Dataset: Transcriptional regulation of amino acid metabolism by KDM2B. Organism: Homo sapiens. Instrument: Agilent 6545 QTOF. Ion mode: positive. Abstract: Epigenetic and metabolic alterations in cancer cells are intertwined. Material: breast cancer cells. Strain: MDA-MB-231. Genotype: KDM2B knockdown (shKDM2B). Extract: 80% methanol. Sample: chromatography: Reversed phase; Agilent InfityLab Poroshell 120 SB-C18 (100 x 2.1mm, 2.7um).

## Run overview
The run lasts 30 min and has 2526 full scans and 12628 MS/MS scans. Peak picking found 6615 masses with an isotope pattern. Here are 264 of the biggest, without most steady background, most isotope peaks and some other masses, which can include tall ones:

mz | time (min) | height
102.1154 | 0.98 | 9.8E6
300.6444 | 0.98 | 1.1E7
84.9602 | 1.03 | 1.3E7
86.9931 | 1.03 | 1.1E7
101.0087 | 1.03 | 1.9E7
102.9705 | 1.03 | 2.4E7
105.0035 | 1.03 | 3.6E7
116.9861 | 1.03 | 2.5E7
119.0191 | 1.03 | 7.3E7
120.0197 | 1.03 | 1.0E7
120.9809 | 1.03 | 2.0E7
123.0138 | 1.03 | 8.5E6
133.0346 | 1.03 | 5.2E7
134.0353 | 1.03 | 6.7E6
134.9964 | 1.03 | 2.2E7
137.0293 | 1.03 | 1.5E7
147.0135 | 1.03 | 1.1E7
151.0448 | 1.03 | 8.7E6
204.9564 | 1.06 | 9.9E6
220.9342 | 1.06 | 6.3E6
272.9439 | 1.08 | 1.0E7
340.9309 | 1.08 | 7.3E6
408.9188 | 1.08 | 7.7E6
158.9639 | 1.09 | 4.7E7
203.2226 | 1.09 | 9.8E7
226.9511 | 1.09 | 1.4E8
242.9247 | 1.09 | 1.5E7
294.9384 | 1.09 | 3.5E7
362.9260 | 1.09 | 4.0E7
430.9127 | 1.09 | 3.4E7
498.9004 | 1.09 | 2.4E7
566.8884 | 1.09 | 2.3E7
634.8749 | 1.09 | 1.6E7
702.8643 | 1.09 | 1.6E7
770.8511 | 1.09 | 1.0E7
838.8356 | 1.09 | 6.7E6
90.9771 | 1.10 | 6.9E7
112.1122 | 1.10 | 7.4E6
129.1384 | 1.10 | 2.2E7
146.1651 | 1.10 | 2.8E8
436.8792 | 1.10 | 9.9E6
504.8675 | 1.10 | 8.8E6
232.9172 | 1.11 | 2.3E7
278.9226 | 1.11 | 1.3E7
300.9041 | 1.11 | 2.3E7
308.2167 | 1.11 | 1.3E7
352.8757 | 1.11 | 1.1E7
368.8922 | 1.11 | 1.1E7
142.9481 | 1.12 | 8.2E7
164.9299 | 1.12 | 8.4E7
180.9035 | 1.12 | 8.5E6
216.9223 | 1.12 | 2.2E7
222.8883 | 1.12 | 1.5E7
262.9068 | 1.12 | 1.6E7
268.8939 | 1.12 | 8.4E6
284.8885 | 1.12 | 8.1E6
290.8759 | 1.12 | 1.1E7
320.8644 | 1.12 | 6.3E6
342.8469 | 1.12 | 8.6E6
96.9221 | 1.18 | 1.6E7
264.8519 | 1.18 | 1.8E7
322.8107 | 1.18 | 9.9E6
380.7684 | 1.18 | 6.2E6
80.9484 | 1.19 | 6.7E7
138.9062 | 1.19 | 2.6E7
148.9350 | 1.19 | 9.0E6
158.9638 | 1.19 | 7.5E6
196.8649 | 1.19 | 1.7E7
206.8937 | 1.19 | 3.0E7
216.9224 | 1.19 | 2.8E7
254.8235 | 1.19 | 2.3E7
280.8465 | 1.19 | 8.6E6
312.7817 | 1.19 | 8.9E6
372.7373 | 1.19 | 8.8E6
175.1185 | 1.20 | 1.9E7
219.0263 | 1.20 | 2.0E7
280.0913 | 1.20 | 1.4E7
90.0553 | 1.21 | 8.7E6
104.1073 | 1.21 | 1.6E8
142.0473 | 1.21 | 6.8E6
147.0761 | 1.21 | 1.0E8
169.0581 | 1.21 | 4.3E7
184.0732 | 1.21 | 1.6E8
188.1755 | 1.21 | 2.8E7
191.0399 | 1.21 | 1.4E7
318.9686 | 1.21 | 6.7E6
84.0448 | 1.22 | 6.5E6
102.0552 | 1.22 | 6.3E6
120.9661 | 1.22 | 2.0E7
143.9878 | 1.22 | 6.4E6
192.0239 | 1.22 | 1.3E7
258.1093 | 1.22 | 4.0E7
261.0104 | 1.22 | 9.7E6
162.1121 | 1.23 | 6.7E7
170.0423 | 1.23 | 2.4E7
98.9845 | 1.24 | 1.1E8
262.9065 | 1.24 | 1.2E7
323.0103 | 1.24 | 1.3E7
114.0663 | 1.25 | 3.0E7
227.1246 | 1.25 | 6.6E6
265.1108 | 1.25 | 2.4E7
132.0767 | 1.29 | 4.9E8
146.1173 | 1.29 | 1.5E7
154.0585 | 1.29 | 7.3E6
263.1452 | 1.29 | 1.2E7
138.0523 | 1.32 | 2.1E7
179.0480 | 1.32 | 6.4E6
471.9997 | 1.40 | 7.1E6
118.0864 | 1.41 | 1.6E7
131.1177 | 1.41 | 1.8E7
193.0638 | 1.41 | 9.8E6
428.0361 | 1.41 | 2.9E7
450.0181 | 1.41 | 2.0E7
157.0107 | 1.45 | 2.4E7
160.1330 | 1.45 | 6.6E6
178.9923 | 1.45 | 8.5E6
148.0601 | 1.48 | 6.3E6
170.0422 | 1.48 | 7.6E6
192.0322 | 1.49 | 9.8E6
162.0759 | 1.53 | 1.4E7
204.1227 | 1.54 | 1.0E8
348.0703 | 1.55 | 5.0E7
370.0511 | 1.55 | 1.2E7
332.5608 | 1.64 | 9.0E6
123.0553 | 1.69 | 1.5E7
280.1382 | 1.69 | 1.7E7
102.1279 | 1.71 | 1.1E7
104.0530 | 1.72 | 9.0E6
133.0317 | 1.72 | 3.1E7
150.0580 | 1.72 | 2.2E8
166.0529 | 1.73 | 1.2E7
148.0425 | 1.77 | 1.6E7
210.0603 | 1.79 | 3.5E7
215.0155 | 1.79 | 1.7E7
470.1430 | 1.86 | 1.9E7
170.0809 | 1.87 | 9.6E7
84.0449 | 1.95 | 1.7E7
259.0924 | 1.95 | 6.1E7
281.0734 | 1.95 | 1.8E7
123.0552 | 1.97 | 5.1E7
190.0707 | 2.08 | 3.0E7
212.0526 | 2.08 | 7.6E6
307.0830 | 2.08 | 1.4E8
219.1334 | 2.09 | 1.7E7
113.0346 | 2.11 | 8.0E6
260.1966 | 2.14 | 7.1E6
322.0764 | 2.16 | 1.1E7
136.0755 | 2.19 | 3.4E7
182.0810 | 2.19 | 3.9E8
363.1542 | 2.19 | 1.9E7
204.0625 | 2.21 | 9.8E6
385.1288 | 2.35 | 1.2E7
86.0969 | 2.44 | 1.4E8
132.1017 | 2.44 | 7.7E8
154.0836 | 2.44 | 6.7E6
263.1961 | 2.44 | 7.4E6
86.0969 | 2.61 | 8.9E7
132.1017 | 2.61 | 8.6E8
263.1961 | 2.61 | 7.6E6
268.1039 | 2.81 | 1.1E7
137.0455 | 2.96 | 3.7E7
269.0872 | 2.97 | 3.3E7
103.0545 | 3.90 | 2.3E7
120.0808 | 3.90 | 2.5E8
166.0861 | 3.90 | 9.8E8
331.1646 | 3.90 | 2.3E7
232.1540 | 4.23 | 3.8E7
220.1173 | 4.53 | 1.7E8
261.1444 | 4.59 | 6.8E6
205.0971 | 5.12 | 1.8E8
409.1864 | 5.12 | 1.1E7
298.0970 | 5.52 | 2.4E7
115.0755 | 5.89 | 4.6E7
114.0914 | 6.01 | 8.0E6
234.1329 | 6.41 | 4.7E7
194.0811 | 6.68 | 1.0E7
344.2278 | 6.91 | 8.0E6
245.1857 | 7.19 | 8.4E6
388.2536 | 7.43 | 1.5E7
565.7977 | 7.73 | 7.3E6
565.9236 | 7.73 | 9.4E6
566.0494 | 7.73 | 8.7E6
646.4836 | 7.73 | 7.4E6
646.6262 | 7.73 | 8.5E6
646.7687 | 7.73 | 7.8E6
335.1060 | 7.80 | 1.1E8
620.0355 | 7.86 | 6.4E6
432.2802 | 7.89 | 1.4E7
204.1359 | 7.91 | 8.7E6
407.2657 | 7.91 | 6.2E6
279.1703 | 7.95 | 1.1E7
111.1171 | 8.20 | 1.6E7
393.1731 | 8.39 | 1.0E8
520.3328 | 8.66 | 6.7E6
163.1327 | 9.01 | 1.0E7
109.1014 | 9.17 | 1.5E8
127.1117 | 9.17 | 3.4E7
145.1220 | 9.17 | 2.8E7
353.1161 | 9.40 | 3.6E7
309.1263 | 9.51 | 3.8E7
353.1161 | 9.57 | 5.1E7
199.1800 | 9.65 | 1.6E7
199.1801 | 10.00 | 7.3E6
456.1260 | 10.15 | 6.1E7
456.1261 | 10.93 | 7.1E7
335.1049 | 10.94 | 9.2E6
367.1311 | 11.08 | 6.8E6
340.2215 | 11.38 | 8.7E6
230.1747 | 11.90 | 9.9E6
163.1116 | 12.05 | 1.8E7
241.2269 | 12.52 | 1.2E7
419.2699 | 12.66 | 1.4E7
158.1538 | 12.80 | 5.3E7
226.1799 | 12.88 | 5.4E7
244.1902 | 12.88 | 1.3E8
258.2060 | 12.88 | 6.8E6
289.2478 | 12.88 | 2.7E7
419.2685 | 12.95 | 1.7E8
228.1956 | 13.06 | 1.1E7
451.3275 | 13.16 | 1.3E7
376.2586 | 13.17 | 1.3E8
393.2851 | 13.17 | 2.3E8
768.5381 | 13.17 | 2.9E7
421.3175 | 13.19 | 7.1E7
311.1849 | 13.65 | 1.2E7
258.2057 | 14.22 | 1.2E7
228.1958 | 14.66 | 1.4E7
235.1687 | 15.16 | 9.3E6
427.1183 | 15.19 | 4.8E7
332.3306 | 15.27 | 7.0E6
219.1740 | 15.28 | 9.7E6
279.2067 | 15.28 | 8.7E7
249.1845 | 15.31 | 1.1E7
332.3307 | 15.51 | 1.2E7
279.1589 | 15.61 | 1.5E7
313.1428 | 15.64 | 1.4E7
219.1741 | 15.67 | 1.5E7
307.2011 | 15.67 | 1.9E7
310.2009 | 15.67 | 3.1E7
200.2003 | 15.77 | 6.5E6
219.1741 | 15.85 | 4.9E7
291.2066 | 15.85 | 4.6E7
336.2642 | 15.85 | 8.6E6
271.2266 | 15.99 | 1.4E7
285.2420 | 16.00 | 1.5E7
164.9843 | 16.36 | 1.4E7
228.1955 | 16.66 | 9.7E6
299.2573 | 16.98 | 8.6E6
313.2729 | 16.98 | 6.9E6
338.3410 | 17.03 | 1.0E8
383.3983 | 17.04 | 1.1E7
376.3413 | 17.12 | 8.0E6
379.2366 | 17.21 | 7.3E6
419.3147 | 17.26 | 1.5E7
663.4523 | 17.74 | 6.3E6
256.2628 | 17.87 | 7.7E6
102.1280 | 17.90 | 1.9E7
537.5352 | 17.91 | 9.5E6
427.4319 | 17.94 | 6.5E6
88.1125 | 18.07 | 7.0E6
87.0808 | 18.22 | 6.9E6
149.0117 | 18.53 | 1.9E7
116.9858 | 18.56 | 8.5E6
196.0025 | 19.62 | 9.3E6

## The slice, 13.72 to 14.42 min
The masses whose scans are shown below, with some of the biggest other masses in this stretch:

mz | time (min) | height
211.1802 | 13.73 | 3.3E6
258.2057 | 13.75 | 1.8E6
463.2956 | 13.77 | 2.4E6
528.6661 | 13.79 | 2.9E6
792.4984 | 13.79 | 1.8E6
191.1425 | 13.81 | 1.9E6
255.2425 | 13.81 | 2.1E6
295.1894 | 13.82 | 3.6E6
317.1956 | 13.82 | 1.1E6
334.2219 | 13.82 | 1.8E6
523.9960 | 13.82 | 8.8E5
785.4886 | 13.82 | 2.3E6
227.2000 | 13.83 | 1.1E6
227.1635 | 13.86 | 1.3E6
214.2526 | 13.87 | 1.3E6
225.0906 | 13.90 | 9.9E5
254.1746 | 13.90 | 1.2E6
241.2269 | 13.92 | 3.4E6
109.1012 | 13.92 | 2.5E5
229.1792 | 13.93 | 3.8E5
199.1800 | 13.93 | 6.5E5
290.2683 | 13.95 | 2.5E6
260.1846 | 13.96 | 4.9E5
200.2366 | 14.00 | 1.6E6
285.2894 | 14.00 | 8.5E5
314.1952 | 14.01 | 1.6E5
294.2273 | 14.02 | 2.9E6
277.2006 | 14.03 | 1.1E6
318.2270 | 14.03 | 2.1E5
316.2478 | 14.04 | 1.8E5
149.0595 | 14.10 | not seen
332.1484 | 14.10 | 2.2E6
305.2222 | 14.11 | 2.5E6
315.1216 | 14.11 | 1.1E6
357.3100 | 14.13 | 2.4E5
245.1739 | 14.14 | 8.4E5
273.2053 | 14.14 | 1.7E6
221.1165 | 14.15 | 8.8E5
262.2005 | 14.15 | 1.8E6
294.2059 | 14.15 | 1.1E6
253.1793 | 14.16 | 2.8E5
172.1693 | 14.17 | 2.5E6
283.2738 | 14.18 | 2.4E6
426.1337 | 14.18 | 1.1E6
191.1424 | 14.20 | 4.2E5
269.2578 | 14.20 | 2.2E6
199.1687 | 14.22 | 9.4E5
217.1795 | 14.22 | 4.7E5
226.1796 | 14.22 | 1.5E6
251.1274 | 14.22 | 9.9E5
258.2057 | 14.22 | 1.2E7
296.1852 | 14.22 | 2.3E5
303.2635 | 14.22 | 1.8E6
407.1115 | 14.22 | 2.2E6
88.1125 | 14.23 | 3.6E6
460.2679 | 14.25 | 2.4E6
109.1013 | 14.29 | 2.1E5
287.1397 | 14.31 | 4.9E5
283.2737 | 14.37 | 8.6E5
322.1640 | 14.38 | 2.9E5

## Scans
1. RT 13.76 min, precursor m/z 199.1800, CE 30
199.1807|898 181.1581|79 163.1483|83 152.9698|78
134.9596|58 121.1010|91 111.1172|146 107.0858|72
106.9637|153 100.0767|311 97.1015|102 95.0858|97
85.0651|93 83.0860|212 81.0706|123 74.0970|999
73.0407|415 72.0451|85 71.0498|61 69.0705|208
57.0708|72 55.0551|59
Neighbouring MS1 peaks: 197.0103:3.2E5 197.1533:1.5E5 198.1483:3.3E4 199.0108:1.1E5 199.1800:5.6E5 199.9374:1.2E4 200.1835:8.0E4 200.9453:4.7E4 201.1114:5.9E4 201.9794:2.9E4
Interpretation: C11H23N2O+; most likely C11H22N2O as [M+H]+. No structure assigned. (p = 0.90).
Candidates for C11H22N2O [M+H]+, with the chance of each:
  3-cyclohexyl-1,1-diethylurea, CCN(CC)C(=O)NC1CCCCC1, p=0.10
  something else, p=0.90
Peaks:
  199.1807: C11H23N2O+ (precursor)
  121.1010: C9H13+
  111.1172: C8H15+ (loss of C3H8N2O)
  107.0858: C8H11+
  100.0767: C5H10NO+ (loss of C6H13N)
  97.1015: C7H13+
  95.0858: C7H11+
  85.0651: C5H9O+
  83.0860: C6H11+
  81.0706: C6H9+
  74.0970: C4H12N+
  73.0407: C2H5N2O+
  72.0451: C3H6NO+
  71.0498: C4H7O+
  69.0705: C5H9+
  57.0708: C4H9+
  55.0551: C4H7+

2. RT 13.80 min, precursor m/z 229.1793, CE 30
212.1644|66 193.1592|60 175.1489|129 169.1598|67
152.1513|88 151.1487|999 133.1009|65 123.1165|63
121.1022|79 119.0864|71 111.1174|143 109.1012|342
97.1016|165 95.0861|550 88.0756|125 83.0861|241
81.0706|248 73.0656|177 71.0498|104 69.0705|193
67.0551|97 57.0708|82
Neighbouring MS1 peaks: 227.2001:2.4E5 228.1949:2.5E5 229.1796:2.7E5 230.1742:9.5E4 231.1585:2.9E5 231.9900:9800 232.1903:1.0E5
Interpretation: C13H25O3+; most likely C13H24O3 as [M+H]+. No structure assigned. (p = 0.73).
Peaks:
  193.1592: C13H21O+ (loss of 2 H2O)
  175.1489: C13H19+ (loss of 3 H2O)
  169.1598: C11H21O+ (loss of C2H4O2)
  151.1487: C11H19+ (loss of C2H6O3)
  133.1009: C10H13+
  123.1165: C9H15+
  121.1022: C9H13+
  119.0864: C9H11+
  111.1174: C8H15+
  109.1012: C8H13+
  97.1016: C7H13+
  95.0861: C7H11+
  83.0861: C6H11+
  81.0706: C6H9+
  73.0656: C4H9O+
  71.0498: C4H7O+
  69.0705: C5H9+
  67.0551: C5H7+
  57.0708: C4H9+

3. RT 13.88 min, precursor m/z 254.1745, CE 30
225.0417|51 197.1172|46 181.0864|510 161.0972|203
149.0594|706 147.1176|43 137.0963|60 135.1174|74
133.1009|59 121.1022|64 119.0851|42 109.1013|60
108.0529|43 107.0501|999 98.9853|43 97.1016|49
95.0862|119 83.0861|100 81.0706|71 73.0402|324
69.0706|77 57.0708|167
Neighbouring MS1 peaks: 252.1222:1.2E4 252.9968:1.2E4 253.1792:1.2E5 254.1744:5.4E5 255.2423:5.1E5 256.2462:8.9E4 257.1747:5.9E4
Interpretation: C14H24NO3+; most likely C14H20O3 as [M+NH4]+. No structure assigned. (p = 0.96).
Candidates for C14H20O3 [M+NH4]+, with the chance of each:
  methyl 3-[4-[(2-methylpropan-2-yl)oxy]phenyl]propanoate, COC(=O)CCc1ccc(OC(C)(C)C)cc1, p=0.29
  something else, p=0.71
Peaks:
  197.1172: C11H17O3+ (loss of C3H7N)
  181.0864: C10H13O3+ (loss of C4H11N)
  161.0972: C11H13O+
  147.1176: C11H15+
  137.0963: C9H13O+
  135.1174: C10H15+
  133.1009: C10H13+
  121.1022: C9H13+
  119.0851: C9H11+
  109.1013: C8H13+
  107.0501: C7H7O+
  97.1016: C7H13+
  95.0862: C7H11+
  83.0861: C6H11+
  81.0706: C6H9+
  69.0706: C5H9+
  57.0708: C4H9+

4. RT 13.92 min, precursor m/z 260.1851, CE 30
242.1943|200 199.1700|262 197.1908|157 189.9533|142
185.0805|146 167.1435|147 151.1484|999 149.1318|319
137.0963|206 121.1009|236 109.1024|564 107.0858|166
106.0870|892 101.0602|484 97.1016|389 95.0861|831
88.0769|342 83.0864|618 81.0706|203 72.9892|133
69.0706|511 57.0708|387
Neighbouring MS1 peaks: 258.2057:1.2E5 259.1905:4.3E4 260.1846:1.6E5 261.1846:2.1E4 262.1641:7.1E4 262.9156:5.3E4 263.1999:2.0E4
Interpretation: Ion formula C13H26NO4+; adduct and structure open. (p = 0.99).
Peaks:
  199.1700: C12H23O2+ (loss of CH3NO2)
  167.1435: C11H19O+ (loss of C2H7NO3)
  151.1484: C11H19+
  137.0963: C9H13O+
  121.1009: C9H13+
  109.1024: C8H13+
  107.0858: C8H11+
  106.0870: C4H12NO2+
  101.0602: C5H9O2+
  97.1016: C7H13+
  95.0861: C7H11+
  88.0769: C4H10NO+
  83.0864: C6H11+
  81.0706: C6H9+
  69.0706: C5H9+
  57.0708: C4H9+

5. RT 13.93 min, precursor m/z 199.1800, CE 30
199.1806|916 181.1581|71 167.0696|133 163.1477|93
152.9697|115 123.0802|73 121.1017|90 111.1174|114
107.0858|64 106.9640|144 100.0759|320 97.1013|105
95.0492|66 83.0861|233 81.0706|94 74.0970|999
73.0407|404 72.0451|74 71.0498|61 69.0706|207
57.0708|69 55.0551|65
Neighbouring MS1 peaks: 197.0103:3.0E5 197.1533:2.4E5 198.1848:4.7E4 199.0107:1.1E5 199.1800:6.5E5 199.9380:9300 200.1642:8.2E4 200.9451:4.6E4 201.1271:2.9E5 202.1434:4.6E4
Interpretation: C11H23N2O+; most likely C11H22N2O as [M+H]+. No structure assigned. (p = 0.90).
Candidates for C11H22N2O [M+H]+, with the chance of each:
  3-cyclohexyl-1,1-diethylurea, CCN(CC)C(=O)NC1CCCCC1, p=0.10
  something else, p=0.90
Peaks:
  199.1806: C11H23N2O+ (precursor)
  121.1017: C9H13+
  111.1174: C8H15+ (loss of C3H8N2O)
  107.0858: C8H11+
  100.0759: C5H10NO+ (loss of C6H13N)
  97.1013: C7H13+
  95.0492: C6H7O+
  83.0861: C6H11+
  81.0706: C6H9+
  74.0970: C4H12N+
  73.0407: C2H5N2O+
  72.0451: C3H6NO+
  71.0498: C4H7O+
  69.0706: C5H9+
  57.0708: C4H9+
  55.0551: C4H7+

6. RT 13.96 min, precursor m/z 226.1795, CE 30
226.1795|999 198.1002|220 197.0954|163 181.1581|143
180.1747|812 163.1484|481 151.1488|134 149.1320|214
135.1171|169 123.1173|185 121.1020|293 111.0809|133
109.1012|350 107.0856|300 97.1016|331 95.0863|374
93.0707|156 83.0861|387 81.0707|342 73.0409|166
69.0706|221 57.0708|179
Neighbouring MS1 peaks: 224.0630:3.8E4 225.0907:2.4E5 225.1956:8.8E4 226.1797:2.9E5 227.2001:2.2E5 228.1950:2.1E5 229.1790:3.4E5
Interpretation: Ion formula C13H24NO2+; adduct and structure open. (p = 1.00).
Candidates, with the chance of each:
  13-amino-13-oxotridecanoic acid, NC(=O)CCCCCCCCCCCC(=O)O as [M+H-H2O]+ (in silico), p=0.09
  azacyclotetradecane-2,14-dione, O=C1CCCCCCCCCCCC(=O)N1 as [M+H]+, p=0.03
  12-(methylamino)-12-oxododecanoic acid, CNC(=O)CCCCCCCCCCC(=O)O as [M+H-H2O]+, p=0.03
  something else, p=0.85
Peaks:
  226.1795: C13H24NO2+ (precursor)
  180.1747: C12H22N+ (loss of CH2O2)
  163.1484: C12H19+ (loss of CH5NO2)
  151.1488: C11H19+ (loss of C2H5NO2)
  149.1320: C11H17+ (loss of C2H7NO2)
  135.1171: C10H15+ (loss of C3H9NO2)
  123.1173: C9H15+
  121.1020: C9H13+
  111.0809: C7H11O+
  109.1012: C8H13+
  107.0856: C8H11+
  97.1016: C7H13+
  95.0863: C7H11+
  93.0707: C7H9+
  83.0861: C6H11+
  81.0707: C6H9+
  69.0706: C5H9+
  57.0708: C4H9+

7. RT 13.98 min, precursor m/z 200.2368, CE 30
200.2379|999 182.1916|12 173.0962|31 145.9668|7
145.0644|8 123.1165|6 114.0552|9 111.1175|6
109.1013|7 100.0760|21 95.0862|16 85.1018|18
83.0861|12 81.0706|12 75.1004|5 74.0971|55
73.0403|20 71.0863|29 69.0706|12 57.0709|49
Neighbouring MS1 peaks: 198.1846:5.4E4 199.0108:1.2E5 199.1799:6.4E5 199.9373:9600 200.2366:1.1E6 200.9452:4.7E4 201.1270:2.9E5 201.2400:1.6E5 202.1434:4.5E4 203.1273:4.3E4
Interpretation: Ion formula C13H30N+; adduct and structure open. (p = 0.97). Class: Organonitrogen compounds.
Peaks:
  200.2379: C13H30N+ (precursor)
  85.1018: C6H13+
  83.0861: C6H11+
  74.0971: C4H12N+
  71.0863: C5H11+
  69.0706: C5H9+
  57.0709: C4H9+

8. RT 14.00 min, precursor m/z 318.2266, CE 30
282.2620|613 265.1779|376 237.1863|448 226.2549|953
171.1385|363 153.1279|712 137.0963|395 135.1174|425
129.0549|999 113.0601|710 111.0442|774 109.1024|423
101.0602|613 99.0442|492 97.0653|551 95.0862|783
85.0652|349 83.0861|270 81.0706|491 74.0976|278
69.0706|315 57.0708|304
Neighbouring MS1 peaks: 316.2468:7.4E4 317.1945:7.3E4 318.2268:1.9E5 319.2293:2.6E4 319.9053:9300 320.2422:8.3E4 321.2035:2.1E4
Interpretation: Ion formula C16H32NO5+; adduct and structure open. (p = 0.97).
Peaks:
  237.1863: C15H25O2+
  171.1385: C10H19O2+
  153.1279: C10H17O+
  137.0963: C9H13O+
  135.1174: C10H15+
  129.0549: C6H9O3+
  113.0601: C6H9O2+
  111.0442: C6H7O2+
  109.1024: C8H13+
  101.0602: C5H9O2+
  99.0442: C5H7O2+
  97.0653: C6H9O+
  95.0862: C7H11+
  85.0652: C5H9O+
  83.0861: C6H11+
  81.0706: C6H9+
  69.0706: C5H9+
  57.0708: C4H9+

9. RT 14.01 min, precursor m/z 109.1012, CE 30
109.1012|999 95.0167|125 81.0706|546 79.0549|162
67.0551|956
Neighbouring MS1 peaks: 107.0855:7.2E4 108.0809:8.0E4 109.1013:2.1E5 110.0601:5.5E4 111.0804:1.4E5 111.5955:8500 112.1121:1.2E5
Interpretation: Ion formula C8H13+; adduct and structure open. (p = 1.00).
Peaks:
  109.1012: C8H13+ (precursor)
  81.0706: C6H9+ (loss of C2H4)
  79.0549: C6H7+ (loss of C2H6)
  67.0551: C5H7+ (loss of C3H6)

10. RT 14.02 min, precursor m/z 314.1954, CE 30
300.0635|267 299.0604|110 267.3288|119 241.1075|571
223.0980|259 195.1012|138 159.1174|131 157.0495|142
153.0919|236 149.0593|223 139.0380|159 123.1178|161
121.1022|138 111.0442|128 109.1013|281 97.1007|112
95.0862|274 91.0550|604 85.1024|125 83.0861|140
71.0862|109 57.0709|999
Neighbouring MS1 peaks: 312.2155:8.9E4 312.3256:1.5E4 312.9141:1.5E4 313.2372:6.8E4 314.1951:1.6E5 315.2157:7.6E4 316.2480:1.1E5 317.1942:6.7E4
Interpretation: C16H28NO5+; most likely C16H24O5 as [M+NH4]+. No structure assigned. (p = 0.92).
Peaks:
  241.1075: C12H17O5+ (loss of C4H11N)
  195.1012: C11H15O3+
  159.1174: C12H15+
  157.0495: C7H9O4+
  153.0919: C9H13O2+
  149.0593: C9H9O2+
  123.1178: C9H15+
  121.1022: C9H13+
  111.0442: C6H7O2+
  109.1013: C8H13+
  97.1007: C7H13+
  95.0862: C7H11+
  91.0550: C7H7+
  85.1024: C6H13+
  83.0861: C6H11+
  71.0862: C5H11+
  57.0709: C4H9+

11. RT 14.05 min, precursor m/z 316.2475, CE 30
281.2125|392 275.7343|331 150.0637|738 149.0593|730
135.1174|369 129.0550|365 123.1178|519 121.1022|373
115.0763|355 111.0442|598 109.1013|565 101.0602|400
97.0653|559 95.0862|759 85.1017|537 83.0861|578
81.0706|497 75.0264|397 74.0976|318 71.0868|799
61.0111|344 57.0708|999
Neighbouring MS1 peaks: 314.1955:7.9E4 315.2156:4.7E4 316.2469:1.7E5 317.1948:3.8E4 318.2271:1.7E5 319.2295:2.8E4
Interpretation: Ion formula C17H34NO4+; adduct and structure open. (p = 0.96).
Peaks:
  281.2125: C17H29O3+ (loss of H2O + NH3)
  149.0593: C9H9O2+
  135.1174: C10H15+
  129.0550: C6H9O3+
  123.1178: C9H15+
  121.1022: C9H13+
  115.0763: C6H11O2+
  111.0442: C6H7O2+
  109.1013: C8H13+
  101.0602: C5H9O2+
  97.0653: C6H9O+
  95.0862: C7H11+
  85.1017: C6H13+
  83.0861: C6H11+
  81.0706: C6H9+
  57.0708: C4H9+

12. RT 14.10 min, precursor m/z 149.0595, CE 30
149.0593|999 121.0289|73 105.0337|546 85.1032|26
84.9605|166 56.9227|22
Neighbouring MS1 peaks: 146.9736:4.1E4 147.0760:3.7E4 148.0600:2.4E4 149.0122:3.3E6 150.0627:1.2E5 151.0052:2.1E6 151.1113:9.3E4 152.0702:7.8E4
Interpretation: C9H9O2+; most likely C9H8O2 as [M+H]+. No structure assigned. (p = 0.94).
Candidates for C9H8O2 [M+H]+, with the chance of each:
  Vinyl benzoate, C=COC(=O)c1ccccc1, p=0.37
  2,3-dihydrocyclohepta[b][1,4]dioxine, C1=CC=CC2=C(C=1)OCCO2, p=0.06
  something else, p=0.57
Peaks:
  149.0593: C9H9O2+ (precursor)
  121.0289: C7H5O2+ (loss of C2H4)
  105.0337: C7H5O+ (loss of C2H4O)

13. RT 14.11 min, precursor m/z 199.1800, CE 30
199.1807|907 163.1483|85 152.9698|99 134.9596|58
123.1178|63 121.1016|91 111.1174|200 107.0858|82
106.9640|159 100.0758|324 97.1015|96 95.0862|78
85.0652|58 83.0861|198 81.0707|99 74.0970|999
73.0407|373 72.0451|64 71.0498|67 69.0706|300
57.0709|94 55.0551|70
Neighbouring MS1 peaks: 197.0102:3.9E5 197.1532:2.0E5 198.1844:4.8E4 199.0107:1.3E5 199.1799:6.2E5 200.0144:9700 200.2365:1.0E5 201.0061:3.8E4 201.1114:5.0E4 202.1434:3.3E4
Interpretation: C11H23N2O+; most likely C11H22N2O as [M+H]+. No structure assigned. (p = 0.90).
Candidates for C11H22N2O [M+H]+, with the chance of each:
  3-cyclohexyl-1,1-diethylurea, CCN(CC)C(=O)NC1CCCCC1, p=0.10
  something else, p=0.90
Peaks:
  199.1807: C11H23N2O+ (precursor)
  123.1178: C9H15+ (loss of C2H8N2O)
  121.1016: C9H13+
  111.1174: C8H15+ (loss of C3H8N2O)
  107.0858: C8H11+
  100.0758: C5H10NO+ (loss of C6H13N)
  97.1015: C7H13+
  95.0862: C7H11+
  85.0652: C5H9O+
  83.0861: C6H11+
  81.0707: C6H9+
  74.0970: C4H12N+
  73.0407: C2H5N2O+
  72.0451: C3H6NO+
  71.0498: C4H7O+
  69.0706: C5H9+
  57.0709: C4H9+
  55.0551: C4H7+

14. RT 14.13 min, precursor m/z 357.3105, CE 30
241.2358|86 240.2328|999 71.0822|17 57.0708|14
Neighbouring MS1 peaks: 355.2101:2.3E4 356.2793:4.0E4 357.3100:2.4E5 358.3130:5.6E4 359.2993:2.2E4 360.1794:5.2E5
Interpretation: Ion formula C20H41N2O3+; adduct and structure open. (p = 0.98).
Peaks:
  240.2328: C15H30NO+

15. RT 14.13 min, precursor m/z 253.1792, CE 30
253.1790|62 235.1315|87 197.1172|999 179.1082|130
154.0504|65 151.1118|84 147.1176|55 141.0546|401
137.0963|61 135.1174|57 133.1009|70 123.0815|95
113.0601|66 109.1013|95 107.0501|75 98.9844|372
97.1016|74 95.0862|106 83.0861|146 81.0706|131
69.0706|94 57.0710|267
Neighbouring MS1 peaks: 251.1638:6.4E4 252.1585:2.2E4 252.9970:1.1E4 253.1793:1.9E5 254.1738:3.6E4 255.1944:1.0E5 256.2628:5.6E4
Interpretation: C15H25O3+; most likely C15H24O3 as [M+H]+. No structure assigned. (p = 0.92).
Peaks:
  253.1790: C15H25O3+ (precursor)
  197.1172: C11H17O3+ (loss of C4H8)
  179.1082: C11H15O2+ (loss of C4H10O)
  151.1118: C10H15O+
  147.1176: C11H15+
  141.0546: C7H9O3+
  137.0963: C9H13O+
  135.1174: C10H15+
  133.1009: C10H13+
  123.0815: C8H11O+
  113.0601: C6H9O2+
  109.1013: C8H13+
  107.0501: C7H7O+
  97.1016: C7H13+
  95.0862: C7H11+
  83.0861: C6H11+
  81.0706: C6H9+
  69.0706: C5H9+
  57.0710: C4H9+

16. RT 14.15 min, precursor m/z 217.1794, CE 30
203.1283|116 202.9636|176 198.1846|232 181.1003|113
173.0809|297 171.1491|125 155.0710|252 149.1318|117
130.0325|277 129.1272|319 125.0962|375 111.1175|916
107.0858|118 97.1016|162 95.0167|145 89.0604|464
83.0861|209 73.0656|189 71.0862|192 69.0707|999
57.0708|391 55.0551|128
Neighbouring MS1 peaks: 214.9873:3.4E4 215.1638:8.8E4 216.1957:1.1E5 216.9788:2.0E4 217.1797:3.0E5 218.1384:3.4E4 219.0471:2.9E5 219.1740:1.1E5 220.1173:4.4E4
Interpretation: C12H25O3+; most likely C12H24O3 as [M+H]+. No structure assigned. (p = 0.98).
Peaks:
  129.1272: C8H17O+ (loss of C4H8O2)
  111.1175: C8H15+
  107.0858: C8H11+
  97.1016: C7H13+
  83.0861: C6H11+
  73.0656: C4H9O+
  71.0862: C5H11+
  69.0707: C5H9+
  57.0708: C4H9+
  55.0551: C4H7+

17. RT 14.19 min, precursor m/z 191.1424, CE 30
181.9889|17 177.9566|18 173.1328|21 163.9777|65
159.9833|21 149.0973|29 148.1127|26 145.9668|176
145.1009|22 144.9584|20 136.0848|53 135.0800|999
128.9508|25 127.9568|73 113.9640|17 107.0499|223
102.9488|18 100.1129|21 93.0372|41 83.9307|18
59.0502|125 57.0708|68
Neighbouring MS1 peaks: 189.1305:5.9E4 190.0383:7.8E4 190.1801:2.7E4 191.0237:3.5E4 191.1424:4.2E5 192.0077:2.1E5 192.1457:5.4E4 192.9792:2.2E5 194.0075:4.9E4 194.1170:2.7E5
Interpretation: Ion formula C13H19O+; adduct and structure open. Another ion of the same compound would help confirm this. (p = 0.98).
Peaks:
  135.0800: C9H11O+ (loss of C4H8)
  107.0499: C7H7O+ (loss of C6H12)
  59.0502: C3H7O+
  57.0708: C4H9+

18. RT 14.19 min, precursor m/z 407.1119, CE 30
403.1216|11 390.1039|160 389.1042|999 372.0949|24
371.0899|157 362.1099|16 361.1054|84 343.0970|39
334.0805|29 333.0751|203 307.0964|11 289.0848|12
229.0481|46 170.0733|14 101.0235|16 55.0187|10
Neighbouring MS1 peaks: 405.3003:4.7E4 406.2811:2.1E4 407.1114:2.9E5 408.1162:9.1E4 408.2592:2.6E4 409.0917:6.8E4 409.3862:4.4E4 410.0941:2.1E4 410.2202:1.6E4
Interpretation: C23H19O7+; most likely C23H18O7 as [M+H]+. No structure assigned. (p = 0.95). Class: Benzene and substituted derivatives.
Candidates for C23H18O7 [M+H]+, with the chance of each:
  O=C(O)CCC(=O)c1ccc(Oc2ccc(Oc3ccc(C(=O)O)cc3)cc2)cc1 (in silico), p=0.19
  something else, p=0.81
Peaks:
  389.1042: C23H17O6+ (loss of H2O)

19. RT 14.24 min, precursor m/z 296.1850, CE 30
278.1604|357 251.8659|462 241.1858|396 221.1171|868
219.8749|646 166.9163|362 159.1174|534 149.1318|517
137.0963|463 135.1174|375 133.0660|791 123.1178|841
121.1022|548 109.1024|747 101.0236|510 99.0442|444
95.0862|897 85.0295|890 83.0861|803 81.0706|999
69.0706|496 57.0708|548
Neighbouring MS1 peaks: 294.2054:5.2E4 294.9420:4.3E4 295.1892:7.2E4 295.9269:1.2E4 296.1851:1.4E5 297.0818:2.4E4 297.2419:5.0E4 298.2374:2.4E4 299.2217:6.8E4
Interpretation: Ion formula C16H26NO4+; adduct and structure open. (p = 0.99).
Peaks:
  221.1171: C13H17O3+ (loss of C3H9NO)
  159.1174: C12H15+
  137.0963: C9H13O+
  135.1174: C10H15+
  133.0660: C9H9O+
  123.1178: C9H15+
  121.1022: C9H13+
  109.1024: C8H13+
  101.0236: C4H5O3+
  99.0442: C5H7O2+
  95.0862: C7H11+
  85.0295: C4H5O2+
  83.0861: C6H11+
  81.0706: C6H9+
  69.0706: C5H9+
  57.0708: C4H9+

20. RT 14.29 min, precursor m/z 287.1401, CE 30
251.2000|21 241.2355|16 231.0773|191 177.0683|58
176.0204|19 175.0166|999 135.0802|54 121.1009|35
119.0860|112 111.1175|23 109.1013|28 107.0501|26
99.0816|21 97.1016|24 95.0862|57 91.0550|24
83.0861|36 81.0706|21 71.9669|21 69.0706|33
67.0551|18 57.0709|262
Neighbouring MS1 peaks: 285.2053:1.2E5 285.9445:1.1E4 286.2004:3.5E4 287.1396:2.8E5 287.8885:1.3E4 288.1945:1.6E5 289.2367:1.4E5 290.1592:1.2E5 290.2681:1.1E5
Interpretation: C14H24O4P+; most likely C14H23O4P as [M+H]+. No structure assigned. (p = 0.95).
Peaks:
  177.0683: C7H14O3P+
  175.0166: C6H8O4P+
  135.0802: C9H11O+
  119.0860: C9H11+
  95.0862: C7H11+
  57.0709: C4H9+

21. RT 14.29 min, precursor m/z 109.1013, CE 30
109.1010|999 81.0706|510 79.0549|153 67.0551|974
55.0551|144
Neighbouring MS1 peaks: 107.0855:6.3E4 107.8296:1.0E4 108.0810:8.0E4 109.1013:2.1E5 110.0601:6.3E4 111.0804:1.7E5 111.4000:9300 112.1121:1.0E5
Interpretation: Ion formula C8H13+; adduct and structure open. (p = 1.00).
Peaks:
  109.1010: C8H13+ (precursor)
  81.0706: C6H9+ (loss of C2H4)
  79.0549: C6H7+ (loss of C2H6)
  67.0551: C5H7+ (loss of C3H6)
  55.0551: C4H7+ (loss of C4H6)

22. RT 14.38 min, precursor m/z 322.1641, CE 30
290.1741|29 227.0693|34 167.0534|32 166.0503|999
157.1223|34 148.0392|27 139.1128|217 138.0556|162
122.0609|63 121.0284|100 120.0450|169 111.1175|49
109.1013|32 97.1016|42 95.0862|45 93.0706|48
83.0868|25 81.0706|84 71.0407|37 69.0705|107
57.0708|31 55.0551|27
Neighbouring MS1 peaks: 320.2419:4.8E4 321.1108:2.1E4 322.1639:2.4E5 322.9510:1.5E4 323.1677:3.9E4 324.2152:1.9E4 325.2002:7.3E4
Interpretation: Ion formula C17H24NO5+; adduct and structure open. (p = 0.94).
Peaks:
  166.0503: C8H8NO3+
  139.1128: C9H15O+
  138.0556: C7H8NO2+
  122.0609: C7H8NO+
  121.0284: C7H5O2+
  120.0450: C7H6NO+
  111.1175: C8H15+
  97.1016: C7H13+
  95.0862: C7H11+
  93.0706: C7H9+
  81.0706: C6H9+
  69.0705: C5H9+

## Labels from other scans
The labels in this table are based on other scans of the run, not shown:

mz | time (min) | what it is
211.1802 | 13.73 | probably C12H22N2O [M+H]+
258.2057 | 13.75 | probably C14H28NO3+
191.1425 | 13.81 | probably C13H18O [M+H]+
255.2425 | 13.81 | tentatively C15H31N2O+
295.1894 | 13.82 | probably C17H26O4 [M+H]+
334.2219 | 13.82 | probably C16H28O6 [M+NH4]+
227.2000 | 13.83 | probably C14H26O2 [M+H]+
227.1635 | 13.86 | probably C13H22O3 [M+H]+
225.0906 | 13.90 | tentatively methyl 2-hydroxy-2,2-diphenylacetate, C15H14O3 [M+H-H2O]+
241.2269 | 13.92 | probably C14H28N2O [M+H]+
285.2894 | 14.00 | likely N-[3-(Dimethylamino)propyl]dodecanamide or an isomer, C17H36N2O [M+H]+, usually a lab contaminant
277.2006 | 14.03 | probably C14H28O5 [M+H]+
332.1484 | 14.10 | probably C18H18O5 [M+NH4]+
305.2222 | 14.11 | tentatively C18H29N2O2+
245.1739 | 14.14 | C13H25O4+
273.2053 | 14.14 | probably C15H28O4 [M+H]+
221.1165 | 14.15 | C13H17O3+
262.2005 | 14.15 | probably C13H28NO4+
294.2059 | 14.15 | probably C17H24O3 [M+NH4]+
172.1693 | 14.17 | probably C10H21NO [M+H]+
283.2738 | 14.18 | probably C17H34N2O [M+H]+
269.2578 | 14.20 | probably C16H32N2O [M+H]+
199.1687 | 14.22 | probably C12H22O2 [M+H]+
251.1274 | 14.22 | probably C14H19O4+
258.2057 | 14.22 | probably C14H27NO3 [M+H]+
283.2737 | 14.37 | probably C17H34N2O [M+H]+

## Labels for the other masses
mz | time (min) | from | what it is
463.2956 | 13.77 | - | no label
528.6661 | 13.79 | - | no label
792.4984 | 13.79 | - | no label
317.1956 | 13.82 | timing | probably [M+H]+ of the molecule that gives 334.2219 (C16H28O6)
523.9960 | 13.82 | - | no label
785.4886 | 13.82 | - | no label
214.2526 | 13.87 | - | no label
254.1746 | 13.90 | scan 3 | probably C14H20O3 [M+NH4]+
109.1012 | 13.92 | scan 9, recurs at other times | C8H13+ (perhaps background, or a peak's tail)
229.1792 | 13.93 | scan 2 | probably C13H24O3 [M+H]+
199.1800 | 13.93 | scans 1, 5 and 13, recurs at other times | probably C11H22N2O [M+H]+ (perhaps background, or a peak's tail)
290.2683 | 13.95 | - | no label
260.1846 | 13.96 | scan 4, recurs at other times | C13H26NO4+ (perhaps background, or a peak's tail)
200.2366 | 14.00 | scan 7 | C13H30N+
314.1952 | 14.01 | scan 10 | probably C16H24O5 [M+NH4]+
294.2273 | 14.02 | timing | probably [M+NH4]+ of the molecule that gives 277.2006 (C14H28O5)
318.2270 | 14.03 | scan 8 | C16H32NO5+
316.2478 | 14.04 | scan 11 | C17H34NO4+
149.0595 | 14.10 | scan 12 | probably C9H8O2 [M+H]+ (not in the survey scan, so doubtful)
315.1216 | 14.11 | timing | probably [M+H]+ of the molecule that gives 332.1484 (C18H18O5)
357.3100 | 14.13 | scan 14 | C20H41N2O3+
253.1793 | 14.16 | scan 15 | probably C15H24O3 [M+H]+
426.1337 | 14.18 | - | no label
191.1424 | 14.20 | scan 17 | probably C13H19O+
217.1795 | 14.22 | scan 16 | probably C12H24O3 [M+H]+
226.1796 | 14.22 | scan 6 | C13H24NO2+
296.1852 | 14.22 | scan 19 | C16H26NO4+
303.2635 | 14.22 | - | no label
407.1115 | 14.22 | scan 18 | probably C23H18O7 [M+H]+
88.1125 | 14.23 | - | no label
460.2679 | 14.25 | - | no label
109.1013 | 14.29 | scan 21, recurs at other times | C8H13+ (perhaps background, or a peak's tail)
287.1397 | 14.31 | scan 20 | probably C14H23O4P [M+H]+
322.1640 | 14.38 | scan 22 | C17H24NO5+

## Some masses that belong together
- At 13.82 min, 2 masses probably come from one molecule, C16H28O6: 334.2219 [M+NH4]+ and 317.1956 [M+H]+.
- At 14.03 min, 2 masses probably come from one molecule, C14H28O5: 277.2006 [M+H]+ and 294.2273 [M+NH4]+.
- At 14.10 min, 2 masses probably come from one molecule, C18H18O5: 332.1484 [M+NH4]+ and 315.1216 [M+H]+.